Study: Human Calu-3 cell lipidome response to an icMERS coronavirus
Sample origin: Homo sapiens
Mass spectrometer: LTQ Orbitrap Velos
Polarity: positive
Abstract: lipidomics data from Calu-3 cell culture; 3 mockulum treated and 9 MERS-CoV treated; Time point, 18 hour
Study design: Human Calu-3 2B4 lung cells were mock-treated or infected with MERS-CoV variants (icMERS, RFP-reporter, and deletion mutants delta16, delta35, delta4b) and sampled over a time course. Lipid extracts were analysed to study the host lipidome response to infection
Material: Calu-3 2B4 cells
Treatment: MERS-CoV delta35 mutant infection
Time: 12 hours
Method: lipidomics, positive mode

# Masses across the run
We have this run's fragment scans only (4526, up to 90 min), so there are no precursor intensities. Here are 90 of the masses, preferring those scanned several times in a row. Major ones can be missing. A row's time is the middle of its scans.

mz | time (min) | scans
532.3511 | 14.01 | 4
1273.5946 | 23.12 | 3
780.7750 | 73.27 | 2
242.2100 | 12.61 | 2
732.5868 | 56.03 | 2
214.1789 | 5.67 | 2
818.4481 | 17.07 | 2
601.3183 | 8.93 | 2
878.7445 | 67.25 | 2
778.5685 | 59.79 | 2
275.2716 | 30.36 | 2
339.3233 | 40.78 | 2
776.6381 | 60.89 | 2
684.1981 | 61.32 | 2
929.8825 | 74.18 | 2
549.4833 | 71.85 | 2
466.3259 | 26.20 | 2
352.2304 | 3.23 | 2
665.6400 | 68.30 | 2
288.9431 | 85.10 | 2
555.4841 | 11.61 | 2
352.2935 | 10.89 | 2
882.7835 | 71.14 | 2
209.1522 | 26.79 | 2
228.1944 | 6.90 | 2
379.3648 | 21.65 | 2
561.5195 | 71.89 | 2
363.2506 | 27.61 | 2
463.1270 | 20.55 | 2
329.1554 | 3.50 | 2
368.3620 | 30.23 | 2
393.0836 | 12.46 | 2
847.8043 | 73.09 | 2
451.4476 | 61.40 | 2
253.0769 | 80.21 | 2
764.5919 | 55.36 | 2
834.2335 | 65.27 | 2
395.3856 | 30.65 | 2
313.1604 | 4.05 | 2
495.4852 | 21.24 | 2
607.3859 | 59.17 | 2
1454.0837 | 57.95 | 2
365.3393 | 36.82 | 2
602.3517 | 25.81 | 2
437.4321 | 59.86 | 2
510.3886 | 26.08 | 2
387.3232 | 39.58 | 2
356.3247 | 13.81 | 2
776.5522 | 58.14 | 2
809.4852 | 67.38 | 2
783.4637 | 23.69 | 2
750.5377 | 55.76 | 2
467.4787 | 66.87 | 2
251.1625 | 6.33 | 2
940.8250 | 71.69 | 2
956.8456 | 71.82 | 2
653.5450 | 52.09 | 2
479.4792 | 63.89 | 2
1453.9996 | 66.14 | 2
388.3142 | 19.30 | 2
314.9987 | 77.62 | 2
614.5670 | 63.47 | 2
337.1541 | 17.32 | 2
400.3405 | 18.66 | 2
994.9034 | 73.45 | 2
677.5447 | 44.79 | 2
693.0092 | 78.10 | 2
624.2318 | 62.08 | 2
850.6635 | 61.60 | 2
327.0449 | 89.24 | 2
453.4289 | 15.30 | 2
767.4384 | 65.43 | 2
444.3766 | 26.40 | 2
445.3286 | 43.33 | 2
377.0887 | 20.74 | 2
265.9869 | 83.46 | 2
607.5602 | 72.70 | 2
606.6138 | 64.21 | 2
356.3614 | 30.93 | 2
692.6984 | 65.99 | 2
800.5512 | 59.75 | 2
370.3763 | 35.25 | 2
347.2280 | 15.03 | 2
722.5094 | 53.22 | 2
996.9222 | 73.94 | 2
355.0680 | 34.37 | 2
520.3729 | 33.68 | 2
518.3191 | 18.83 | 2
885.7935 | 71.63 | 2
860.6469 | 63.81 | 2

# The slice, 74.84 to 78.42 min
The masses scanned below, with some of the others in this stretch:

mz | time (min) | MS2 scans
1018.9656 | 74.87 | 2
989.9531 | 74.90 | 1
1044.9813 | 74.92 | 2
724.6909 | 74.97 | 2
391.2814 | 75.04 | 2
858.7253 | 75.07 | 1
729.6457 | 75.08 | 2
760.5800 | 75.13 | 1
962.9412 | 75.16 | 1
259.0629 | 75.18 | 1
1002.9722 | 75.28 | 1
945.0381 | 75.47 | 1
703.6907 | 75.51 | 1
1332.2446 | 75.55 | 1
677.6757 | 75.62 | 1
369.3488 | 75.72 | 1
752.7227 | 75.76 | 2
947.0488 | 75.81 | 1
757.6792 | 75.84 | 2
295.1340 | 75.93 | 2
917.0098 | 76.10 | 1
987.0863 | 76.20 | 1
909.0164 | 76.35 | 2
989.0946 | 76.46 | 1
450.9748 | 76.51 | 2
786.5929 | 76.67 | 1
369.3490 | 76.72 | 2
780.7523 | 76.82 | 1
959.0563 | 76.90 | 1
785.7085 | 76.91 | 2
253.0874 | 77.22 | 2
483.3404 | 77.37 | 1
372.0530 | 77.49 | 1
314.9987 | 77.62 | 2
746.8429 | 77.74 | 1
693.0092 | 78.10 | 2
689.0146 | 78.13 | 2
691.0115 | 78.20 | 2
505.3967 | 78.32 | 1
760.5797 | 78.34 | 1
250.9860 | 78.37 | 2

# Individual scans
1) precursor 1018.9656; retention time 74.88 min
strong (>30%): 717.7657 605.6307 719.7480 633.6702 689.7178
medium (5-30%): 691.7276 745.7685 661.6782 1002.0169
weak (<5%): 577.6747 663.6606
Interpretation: Ion formula probably C65H128NO6+.

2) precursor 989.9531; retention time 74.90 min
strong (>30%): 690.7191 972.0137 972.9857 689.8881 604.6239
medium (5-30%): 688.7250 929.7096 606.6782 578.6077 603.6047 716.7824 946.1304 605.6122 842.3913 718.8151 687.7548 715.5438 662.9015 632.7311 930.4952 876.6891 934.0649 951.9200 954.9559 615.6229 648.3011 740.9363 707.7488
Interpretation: Ion formula probably C63H125N2O5+. Another ion of the same compound would help confirm this.

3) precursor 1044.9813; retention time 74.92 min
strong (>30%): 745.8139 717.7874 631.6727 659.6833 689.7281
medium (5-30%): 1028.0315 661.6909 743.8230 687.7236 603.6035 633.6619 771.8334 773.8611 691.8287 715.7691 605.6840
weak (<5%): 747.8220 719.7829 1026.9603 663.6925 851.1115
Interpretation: Ion formula probably C67H130NO6+.

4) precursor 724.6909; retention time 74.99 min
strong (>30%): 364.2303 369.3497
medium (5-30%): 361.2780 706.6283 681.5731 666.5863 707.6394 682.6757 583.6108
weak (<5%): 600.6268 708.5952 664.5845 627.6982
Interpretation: Ion formula probably C49H90NO2+.

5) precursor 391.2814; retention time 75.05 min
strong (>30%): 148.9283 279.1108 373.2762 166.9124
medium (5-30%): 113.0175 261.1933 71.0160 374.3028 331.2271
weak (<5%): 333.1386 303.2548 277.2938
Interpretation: Ion formula probably C24H39O4+. Much of the strong signal is not assigned to this ion.

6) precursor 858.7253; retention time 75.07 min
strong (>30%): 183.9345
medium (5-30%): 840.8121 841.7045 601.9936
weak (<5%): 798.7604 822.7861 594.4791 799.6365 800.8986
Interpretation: Ion formula probably C50H101NO7P+. This scan alone may not settle the call.

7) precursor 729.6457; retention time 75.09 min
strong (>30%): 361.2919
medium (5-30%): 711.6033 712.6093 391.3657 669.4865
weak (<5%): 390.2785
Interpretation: Ion formula probably C49H86NaO2+. This scan alone may not settle the call.

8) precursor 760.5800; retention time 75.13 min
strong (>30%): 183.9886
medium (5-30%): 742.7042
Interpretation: Ion formula C42H83NO8P+; adduct and structure open. This scan alone may not settle the call.

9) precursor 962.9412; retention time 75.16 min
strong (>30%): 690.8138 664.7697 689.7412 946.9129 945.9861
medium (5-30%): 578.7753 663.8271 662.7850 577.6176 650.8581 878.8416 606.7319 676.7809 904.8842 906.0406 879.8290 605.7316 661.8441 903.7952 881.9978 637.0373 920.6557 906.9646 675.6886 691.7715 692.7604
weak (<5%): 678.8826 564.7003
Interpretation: Ion formula probably C62H124NO5+. This scan alone may not settle the call.

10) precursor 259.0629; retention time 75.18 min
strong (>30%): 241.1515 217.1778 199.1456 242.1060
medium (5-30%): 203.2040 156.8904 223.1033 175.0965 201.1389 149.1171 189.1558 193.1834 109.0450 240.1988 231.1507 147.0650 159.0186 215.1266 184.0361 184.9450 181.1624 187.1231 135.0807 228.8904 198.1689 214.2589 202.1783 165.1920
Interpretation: Low-mass fragments fit 147.0650 C6H11O4+. Formula: undetermined. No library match.

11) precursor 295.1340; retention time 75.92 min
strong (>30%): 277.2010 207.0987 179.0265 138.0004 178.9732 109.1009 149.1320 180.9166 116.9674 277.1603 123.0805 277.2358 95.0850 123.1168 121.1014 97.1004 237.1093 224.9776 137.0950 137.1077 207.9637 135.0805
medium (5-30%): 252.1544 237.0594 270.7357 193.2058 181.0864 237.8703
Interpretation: Low-mass fragments fit 149.1320 C11H17+, 123.1168 C9H15+, 123.0805 C8H11O+, 109.1009 C8H13+, 95.0850 C7H11+. Formula: undetermined. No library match.

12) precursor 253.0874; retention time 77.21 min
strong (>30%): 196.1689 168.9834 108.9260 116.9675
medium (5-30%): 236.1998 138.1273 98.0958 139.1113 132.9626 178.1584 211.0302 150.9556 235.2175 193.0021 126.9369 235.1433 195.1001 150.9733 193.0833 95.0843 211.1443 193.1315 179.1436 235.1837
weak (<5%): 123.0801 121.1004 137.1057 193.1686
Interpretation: Low-mass fragments fit 139.1113 C9H15O+. Formula: undetermined. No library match.

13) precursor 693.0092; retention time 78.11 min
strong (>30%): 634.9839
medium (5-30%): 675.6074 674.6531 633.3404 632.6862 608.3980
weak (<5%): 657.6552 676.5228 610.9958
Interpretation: Likely inorganic or metal-containing ion. This scan alone may not settle the call.

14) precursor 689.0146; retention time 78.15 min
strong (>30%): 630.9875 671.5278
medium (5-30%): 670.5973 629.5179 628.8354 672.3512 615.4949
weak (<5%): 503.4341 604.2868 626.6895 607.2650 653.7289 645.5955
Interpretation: Likely inorganic or metal-containing ion. This scan alone may not settle the call.

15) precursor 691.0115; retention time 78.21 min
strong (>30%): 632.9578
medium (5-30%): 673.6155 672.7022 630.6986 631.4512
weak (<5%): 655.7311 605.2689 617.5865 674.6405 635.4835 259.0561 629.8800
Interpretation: Likely inorganic or metal-containing ion. This scan alone may not settle the call.

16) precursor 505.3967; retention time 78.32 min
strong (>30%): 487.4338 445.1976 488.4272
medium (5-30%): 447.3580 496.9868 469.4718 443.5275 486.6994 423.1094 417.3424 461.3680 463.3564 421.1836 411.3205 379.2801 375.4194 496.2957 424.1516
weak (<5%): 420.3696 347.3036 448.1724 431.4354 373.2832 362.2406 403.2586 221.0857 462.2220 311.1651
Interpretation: Ion formula probably C30H53N2O4+. This scan alone may not settle the call.

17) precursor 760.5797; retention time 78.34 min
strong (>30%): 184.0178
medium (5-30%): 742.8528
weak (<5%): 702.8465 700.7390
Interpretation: Ion formula probably C42H83NO8P+. This scan alone may not settle the call. Much of the strong signal is not assigned to this ion.

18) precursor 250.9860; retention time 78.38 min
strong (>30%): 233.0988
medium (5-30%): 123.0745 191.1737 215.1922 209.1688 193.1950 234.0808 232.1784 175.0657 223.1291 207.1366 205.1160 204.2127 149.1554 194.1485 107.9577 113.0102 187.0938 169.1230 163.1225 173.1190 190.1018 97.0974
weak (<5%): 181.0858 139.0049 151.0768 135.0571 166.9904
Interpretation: Likely inorganic or metal-containing ion. This scan alone may not settle the call.

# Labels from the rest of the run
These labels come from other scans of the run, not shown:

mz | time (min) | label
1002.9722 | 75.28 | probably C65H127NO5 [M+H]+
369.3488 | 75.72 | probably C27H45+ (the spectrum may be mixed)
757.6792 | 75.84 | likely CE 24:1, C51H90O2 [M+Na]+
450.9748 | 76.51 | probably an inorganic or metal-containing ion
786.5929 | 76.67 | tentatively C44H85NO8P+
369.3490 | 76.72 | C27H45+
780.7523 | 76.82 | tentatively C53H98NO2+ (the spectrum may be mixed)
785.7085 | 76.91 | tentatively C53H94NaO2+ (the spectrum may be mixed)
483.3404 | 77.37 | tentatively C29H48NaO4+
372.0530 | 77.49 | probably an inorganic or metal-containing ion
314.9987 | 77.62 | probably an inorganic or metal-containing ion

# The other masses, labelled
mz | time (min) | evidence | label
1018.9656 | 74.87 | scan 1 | tentatively C65H128NO6+
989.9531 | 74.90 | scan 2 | tentatively C63H125N2O5+
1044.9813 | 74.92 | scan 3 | tentatively C67H130NO6+
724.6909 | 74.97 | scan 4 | tentatively C49H90NO2+
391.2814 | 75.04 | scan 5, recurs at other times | tentatively C24H39O4+ (the spectrum may be mixed) (perhaps background, or a peak's tail)
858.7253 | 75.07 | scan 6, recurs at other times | tentatively C50H101NO7P+ (perhaps background, or a peak's tail)
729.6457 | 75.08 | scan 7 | tentatively C49H86NaO2+
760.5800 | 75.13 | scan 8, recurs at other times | probably C42H83NO8P+ (perhaps background, or a peak's tail)
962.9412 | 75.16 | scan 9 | tentatively C62H124NO5+
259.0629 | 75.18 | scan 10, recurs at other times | unassigned (perhaps background, or a peak's tail)
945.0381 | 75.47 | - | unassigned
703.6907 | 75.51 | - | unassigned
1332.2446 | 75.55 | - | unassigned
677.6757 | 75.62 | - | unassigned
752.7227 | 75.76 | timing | probably [M+NH4]+ of the molecule that gives 757.6792 (likely CE 24:1)
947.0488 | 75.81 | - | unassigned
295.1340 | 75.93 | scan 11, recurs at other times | unassigned (perhaps background, or a peak's tail)
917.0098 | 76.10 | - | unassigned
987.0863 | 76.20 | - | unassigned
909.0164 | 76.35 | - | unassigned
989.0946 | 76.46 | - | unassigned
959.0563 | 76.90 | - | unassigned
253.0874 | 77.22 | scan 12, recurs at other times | unassigned (perhaps background, or a peak's tail)
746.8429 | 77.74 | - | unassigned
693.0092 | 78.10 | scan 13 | probably an inorganic or metal-containing ion
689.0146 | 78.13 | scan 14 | probably an inorganic or metal-containing ion
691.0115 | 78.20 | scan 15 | probably an inorganic or metal-containing ion
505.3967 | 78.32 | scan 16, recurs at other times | tentatively C30H53N2O4+ (perhaps background, or a peak's tail)
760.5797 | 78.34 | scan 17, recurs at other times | tentatively C42H83NO8P+ (the spectrum may be mixed) (perhaps background, or a peak's tail)
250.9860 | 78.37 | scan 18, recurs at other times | probably an inorganic or metal-containing ion (perhaps background, or a peak's tail)

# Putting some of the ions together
- At 75.84 min, 2 masses probably come from one molecule, likely CE 24:1 (C51H90O2): 757.6792 [M+Na]+ and 752.7227 [M+NH4]+.